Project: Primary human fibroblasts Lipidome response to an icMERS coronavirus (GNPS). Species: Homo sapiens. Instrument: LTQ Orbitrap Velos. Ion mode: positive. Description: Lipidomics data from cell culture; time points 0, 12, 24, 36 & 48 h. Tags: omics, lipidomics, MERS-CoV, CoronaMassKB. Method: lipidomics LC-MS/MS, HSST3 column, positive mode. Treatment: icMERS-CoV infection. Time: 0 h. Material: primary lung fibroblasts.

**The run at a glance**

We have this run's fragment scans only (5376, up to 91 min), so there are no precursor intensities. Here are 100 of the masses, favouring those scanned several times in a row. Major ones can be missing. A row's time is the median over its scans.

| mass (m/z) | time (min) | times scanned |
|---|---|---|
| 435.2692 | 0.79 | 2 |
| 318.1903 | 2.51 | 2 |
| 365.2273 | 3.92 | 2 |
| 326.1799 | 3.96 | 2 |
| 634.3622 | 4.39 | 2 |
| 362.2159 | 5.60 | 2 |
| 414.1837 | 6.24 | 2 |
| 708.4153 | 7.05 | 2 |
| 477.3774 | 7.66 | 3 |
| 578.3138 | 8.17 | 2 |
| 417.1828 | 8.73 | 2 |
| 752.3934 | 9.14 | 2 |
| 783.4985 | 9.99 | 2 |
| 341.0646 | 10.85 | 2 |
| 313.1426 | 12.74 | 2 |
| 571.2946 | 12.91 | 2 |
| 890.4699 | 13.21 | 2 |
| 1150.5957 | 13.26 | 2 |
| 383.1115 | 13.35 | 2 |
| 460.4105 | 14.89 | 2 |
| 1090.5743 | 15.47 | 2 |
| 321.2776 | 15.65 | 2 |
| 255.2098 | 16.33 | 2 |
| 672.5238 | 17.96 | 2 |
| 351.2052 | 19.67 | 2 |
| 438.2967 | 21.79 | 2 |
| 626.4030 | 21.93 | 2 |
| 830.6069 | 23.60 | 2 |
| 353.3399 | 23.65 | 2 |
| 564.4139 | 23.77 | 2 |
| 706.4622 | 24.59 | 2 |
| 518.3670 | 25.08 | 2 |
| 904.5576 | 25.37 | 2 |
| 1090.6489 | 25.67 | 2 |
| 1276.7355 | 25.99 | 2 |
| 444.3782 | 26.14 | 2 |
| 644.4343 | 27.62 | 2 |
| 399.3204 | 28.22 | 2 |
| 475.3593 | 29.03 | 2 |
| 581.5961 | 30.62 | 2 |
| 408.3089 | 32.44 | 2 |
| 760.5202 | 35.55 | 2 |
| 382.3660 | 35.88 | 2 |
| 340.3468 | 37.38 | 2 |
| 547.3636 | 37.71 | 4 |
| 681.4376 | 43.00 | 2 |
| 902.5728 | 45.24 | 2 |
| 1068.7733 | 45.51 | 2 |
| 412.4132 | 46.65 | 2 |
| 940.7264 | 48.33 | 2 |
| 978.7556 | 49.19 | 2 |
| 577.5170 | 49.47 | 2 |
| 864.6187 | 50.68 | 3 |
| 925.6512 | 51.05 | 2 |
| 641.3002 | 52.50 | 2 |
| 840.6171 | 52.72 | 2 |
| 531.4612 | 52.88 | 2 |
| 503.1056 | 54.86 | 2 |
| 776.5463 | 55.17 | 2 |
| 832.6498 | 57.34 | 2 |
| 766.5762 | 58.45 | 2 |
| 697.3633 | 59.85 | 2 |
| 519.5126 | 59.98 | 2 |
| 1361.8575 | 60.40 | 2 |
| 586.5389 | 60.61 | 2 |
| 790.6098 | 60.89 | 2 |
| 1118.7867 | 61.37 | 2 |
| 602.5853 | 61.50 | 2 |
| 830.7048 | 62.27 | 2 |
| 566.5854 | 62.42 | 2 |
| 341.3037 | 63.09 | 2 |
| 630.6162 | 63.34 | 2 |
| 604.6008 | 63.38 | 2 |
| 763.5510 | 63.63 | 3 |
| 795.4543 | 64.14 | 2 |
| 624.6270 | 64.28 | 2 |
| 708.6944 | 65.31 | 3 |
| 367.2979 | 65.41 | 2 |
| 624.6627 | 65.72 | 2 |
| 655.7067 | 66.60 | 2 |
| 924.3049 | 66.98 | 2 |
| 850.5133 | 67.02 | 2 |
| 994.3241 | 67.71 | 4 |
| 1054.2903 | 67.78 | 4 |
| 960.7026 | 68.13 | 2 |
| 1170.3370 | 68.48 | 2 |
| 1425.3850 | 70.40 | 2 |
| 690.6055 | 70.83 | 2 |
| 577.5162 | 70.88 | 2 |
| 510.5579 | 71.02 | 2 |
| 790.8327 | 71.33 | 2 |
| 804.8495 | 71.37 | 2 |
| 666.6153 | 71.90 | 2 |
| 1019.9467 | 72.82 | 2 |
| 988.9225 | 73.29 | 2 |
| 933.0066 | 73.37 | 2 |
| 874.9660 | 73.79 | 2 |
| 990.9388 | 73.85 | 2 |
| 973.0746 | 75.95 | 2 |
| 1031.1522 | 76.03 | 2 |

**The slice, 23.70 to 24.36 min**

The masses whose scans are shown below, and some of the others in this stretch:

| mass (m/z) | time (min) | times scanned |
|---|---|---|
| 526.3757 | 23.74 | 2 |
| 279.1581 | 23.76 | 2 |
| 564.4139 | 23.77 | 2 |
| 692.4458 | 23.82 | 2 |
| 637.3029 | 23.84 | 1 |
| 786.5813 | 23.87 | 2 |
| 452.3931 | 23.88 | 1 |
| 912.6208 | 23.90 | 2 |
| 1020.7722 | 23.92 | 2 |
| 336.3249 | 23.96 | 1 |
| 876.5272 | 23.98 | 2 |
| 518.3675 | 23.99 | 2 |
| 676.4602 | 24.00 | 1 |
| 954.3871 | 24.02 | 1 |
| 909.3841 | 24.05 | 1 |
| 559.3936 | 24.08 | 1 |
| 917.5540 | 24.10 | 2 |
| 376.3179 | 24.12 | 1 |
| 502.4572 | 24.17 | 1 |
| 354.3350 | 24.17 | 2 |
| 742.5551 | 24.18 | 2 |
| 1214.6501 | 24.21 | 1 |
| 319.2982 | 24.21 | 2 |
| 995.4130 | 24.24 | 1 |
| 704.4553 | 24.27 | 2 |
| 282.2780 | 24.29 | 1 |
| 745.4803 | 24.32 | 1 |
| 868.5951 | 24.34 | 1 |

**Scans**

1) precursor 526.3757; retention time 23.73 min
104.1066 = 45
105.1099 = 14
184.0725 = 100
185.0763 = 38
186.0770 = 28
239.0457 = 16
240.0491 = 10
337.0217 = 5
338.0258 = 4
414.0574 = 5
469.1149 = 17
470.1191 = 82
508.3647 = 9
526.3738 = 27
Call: Composition C26H55NO7P+; not identified further. What was isolated is the M+2 isotope of that ion.

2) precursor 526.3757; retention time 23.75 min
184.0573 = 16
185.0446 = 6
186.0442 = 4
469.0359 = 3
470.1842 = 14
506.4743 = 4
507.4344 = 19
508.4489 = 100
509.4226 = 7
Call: Best ion formula, uncertain: C26H55NO7P+. What was isolated is the M+2 isotope of that ion.

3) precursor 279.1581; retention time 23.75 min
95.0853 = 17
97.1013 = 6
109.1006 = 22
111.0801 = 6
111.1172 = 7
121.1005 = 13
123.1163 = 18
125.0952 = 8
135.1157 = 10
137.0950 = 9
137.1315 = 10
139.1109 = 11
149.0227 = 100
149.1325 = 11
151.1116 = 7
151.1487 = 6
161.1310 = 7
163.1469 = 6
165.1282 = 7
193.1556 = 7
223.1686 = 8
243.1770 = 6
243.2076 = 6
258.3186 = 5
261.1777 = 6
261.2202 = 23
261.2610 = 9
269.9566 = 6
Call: Ion C16H23O4+, likely [M+H]+ of C16H22O4; structure open.
Structure candidates for C16H22O4 [M+H]+, most likely first:
- Dibutyl phthalate, CCCCOC(=O)c1ccccc1C(=O)OCCCC (27%)
- MEHP, CCCCC(CC)COC(=O)c1ccccc1C(=O)O (8%)
- Diisobutyl phthalate, CC(C)COC(=O)c1ccccc1C(=O)OCC(C)C (7%)
- Octyl hydrogen phthalate, CCCCCCCCOC(=O)c1ccccc1C(=O)O (6%)
- something else (52%)
Peaks:
- 95.0853 C7H11+
- 97.1013 C7H13+
- 109.1006 C8H13+
- 111.0801 C7H11O+
- 111.1172 C8H15+
- 121.1005 C9H13+
- 123.1163 C9H15+
- 125.0952 C8H13O+
- 135.1157 C10H15+
- 137.0950 C9H13O+
- 137.1315 C10H17+
- 139.1109 C9H15O+
- 149.0227 C8H5O3+
- 149.1325 C11H17+
- 151.1116 C10H15O+
- 163.1469 C12H19+
- 223.1686 C14H23O2+

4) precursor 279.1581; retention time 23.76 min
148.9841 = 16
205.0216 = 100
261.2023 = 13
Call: Best ion formula, uncertain: C16H23O4+. Much of the strong signal is not assigned to this ion.

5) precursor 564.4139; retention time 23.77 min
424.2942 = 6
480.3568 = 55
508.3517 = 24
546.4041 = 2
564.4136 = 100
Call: Best ion formula, uncertain: C35H54N3O3+.
Peaks:
- 424.2942 C26H38N3O2+
- 480.3568 C30H46N3O2+
- 508.3517 C31H46N3O3+
- 564.4136 C35H54N3O3+ (precursor)

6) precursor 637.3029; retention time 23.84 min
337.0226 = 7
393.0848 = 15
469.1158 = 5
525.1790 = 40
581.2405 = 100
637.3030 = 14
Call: Neutral losses: C4H8 to 581.2405. Formula candidates: C27H50NaO15+, score 0.41. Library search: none.

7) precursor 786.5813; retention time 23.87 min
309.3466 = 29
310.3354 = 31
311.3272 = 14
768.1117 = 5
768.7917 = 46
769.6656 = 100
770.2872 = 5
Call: Best ion formula, uncertain: C40H82NO13+. What was isolated is the M+2 isotope of that ion.

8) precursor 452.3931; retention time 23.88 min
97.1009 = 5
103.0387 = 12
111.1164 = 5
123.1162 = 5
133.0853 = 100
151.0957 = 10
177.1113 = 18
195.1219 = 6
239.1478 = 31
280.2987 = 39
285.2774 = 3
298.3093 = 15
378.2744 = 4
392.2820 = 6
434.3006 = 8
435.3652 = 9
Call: Tentatively CCCCCCCCCCCCCCOCCOCCOCCOCCOCCO or a related isomer (C24H50O6, [M+NH4]+).
Peaks:
- 97.1009 C7H13+
- 103.0387 C4H7O3+
- 111.1164 C8H15+
- 123.1162 C9H15+
- 151.0957 C6H15O4+
- 195.1219 C8H19O5+
- 239.1478 C10H23O6+
- 435.3652 C24H51O6+

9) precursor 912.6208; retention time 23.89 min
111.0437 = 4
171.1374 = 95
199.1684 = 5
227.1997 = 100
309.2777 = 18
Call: Best ion formula, uncertain: C46H90NO16+.
Peaks:
- 171.1374 C10H19O2+
- 199.1684 C12H23O2+
- 227.1997 C14H27O2+
- 309.2777 C20H37O2+

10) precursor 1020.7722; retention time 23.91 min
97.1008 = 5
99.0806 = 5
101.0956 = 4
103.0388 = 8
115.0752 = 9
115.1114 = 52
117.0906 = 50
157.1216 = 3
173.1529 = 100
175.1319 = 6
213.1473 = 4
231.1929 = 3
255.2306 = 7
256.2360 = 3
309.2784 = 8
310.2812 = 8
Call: Best ion formula, uncertain: C52H110NO17+.
Structure candidates for C52H106O17 [M+NH4]+, most likely first:
- CCCCOCC(C)OCC(C)OCC(C)OCC(C)OCC(C)OCC(C)OCC(C)OCC(C)OCC(C)OCC(C)OCC(C)OCC(C)OCC(C)OCC(C)OCC(C)OCC(C)O (48%)
- something else (52%)
Peaks:
- 97.1008 C7H13+
- 99.0806 C6H11O+
- 103.0388 C4H7O3+
- 115.0752 C6H11O2+
- 115.1114 C7H15O+
- 117.0906 C6H13O2+
- 173.1529 C10H21O2+
- 175.1319 C9H19O3+
- 255.2306 C16H31O2+
- 309.2784 C20H37O2+

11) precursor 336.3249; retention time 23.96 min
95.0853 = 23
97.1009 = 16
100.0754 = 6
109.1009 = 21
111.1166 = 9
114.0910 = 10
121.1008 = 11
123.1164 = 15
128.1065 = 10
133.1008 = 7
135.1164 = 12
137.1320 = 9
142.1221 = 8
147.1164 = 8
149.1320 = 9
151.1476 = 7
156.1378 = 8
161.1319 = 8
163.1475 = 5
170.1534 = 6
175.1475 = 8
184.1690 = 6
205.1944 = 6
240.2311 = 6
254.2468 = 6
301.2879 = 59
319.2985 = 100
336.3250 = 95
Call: A weak lead: FA 22:2 amide, C22H41NO, [M+H]+.
Peaks:
- 95.0853 C7H11+
- 97.1009 C7H13+
- 100.0754 C5H10NO+
- 109.1009 C8H13+
- 111.1166 C8H15+
- 114.0910 C6H12NO+
- 121.1008 C9H13+
- 123.1164 C9H15+
- 128.1065 C7H14NO+
- 133.1008 C10H13+
- 135.1164 C10H15+
- 137.1320 C10H17+
- 142.1221 C8H16NO+
- 147.1164 C11H15+
- 149.1320 C11H17+
- 151.1476 C11H19+
- 156.1378 C9H18NO+
- 161.1319 C12H17+
- 163.1475 C12H19+
- 170.1534 C10H20NO+
- 175.1475 C13H19+
- 184.1690 C11H22NO+
- 205.1944 C15H25+
- 240.2311 C15H30NO+
- 254.2468 C16H32NO+
- 301.2879 C22H37+
- 319.2985 C22H39O+
- 336.3250 C22H42NO+ (precursor)

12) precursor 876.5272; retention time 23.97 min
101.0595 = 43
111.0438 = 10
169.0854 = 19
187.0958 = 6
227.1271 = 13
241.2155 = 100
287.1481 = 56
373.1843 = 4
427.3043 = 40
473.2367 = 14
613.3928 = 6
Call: Low-mass fragments fit 111.0438 C6H7O2+, 101.0595 C5H9O2+. Formula: undetermined. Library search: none.

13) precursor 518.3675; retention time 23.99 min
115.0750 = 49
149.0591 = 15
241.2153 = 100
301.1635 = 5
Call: Formula candidates: C27H52NO8+, score 0.78; C28H56NO3S2+, score 0.09. If C27H52NO8+: fragment formulas: 301.1635 C15H25O6+, 241.2153 C15H29O2+, 149.0591 C9H9O2+, 115.0750 C6H11O2+. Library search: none.

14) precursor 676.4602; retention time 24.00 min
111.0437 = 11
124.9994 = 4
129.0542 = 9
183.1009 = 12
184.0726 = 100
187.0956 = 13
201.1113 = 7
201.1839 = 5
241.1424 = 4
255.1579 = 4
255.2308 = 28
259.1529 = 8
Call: Low-mass fragments fit 129.0542 C6H9O3+, 111.0437 C6H7O2+. Formula: undetermined. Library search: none.

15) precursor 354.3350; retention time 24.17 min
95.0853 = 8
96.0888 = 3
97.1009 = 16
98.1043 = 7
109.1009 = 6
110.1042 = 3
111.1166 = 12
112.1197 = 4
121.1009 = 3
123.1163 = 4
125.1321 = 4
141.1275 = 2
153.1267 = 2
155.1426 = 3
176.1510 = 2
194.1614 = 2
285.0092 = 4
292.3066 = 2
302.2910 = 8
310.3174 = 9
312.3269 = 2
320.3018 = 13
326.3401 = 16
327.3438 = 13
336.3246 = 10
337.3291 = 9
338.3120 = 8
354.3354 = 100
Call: Best ion formula, uncertain: C22H44NO2+. Another ion of the same compound would help confirm this.

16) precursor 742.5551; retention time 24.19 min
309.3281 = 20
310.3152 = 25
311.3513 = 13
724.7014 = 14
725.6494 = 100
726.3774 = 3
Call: Best ion formula, uncertain: C38H78NO12+. What was isolated is the M+2 isotope of that ion.

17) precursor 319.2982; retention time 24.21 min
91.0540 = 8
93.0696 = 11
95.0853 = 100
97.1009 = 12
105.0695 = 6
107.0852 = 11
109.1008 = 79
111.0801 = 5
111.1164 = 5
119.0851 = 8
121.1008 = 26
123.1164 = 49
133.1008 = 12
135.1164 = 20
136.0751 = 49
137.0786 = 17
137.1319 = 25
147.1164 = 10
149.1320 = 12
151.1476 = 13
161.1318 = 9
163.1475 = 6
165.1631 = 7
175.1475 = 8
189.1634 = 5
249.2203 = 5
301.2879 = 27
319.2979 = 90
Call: Composition C22H39O+; not identified further.
Peaks:
- 91.0540 C7H7+
- 93.0696 C7H9+
- 95.0853 C7H11+
- 97.1009 C7H13+
- 105.0695 C8H9+
- 107.0852 C8H11+
- 109.1008 C8H13+
- 111.0801 C7H11O+
- 111.1164 C8H15+
- 119.0851 C9H11+
- 121.1008 C9H13+
- 123.1164 C9H15+
- 133.1008 C10H13+
- 135.1164 C10H15+
- 137.1319 C10H17+
- 147.1164 C11H15+
- 149.1320 C11H17+
- 151.1476 C11H19+
- 161.1318 C12H17+
- 163.1475 C12H19+
- 165.1631 C12H21+
- 175.1475 C13H19+
- 189.1634 C14H21+
- 249.2203 C17H29O+
- 301.2879 C22H37+
- 319.2979 C22H39O+ (precursor)

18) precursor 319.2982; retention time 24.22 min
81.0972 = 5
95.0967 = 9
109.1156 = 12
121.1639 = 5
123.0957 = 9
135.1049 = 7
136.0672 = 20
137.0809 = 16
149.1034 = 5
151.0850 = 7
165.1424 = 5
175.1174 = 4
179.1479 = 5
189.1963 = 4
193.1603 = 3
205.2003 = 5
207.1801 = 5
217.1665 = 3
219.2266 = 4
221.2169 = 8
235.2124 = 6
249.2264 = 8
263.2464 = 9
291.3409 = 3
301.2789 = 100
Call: Composition C22H39O+; not identified further. This scan alone may not settle the call. Much of the strong signal is not assigned to this ion.

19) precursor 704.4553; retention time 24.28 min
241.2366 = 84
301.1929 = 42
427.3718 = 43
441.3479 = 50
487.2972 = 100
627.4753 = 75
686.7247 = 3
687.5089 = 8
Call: Best ion formula, uncertain: C36H66NO12+. This scan alone may not settle the call.

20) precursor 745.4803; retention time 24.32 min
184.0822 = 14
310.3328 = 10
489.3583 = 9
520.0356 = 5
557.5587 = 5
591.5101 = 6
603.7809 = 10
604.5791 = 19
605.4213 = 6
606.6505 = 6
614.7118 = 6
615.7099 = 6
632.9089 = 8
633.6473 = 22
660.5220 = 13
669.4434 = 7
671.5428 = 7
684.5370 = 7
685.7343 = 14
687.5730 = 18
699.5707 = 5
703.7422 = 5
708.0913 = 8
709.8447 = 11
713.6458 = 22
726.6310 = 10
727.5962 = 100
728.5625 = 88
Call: Best ion formula, uncertain: C38H69N2O12+. Another ion of the same compound would help confirm this.

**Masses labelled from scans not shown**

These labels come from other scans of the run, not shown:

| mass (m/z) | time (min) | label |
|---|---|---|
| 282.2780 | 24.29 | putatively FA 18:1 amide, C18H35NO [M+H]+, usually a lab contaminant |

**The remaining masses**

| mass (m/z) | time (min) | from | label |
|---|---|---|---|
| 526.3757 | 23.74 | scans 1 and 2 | perhaps an isotope peak of C26H55NO7P+ |
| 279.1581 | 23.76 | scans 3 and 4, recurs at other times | probably C16H22O4 [M+H]+ (perhaps background, or a peak's tail) |
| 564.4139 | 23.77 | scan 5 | tentatively C35H54N3O3+ |
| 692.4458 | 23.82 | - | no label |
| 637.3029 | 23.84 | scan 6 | no label |
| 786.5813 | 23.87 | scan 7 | perhaps an isotope peak of C40H82NO13+ |
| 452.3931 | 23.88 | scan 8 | tentatively CCCCCCCCCCCCCCOCCOCCOCCOCCOCCO or an isomer, C24H50O6 [M+NH4]+, usually a lab contaminant |
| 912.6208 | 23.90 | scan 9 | tentatively C46H90NO16+ |
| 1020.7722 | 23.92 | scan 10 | tentatively C52H110NO17+ |
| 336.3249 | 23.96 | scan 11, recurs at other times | tentatively FA 22:2 amide, C22H41NO [M+H]+, usually a lab contaminant (perhaps background, or a peak's tail) |
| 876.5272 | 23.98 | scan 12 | no label |
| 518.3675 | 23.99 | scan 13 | no label |
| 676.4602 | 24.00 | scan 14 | no label |
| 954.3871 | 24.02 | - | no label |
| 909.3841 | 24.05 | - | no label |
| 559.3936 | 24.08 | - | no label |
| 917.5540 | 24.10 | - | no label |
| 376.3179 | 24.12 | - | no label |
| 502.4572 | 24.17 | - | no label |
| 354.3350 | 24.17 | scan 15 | tentatively C22H44NO2+ |
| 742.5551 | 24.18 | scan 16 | perhaps an isotope peak of C38H78NO12+ |
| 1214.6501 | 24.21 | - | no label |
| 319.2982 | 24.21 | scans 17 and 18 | C22H39O+ |
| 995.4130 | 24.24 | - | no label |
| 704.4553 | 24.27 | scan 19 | tentatively C36H66NO12+ |
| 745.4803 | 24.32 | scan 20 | tentatively C38H69N2O12+ |
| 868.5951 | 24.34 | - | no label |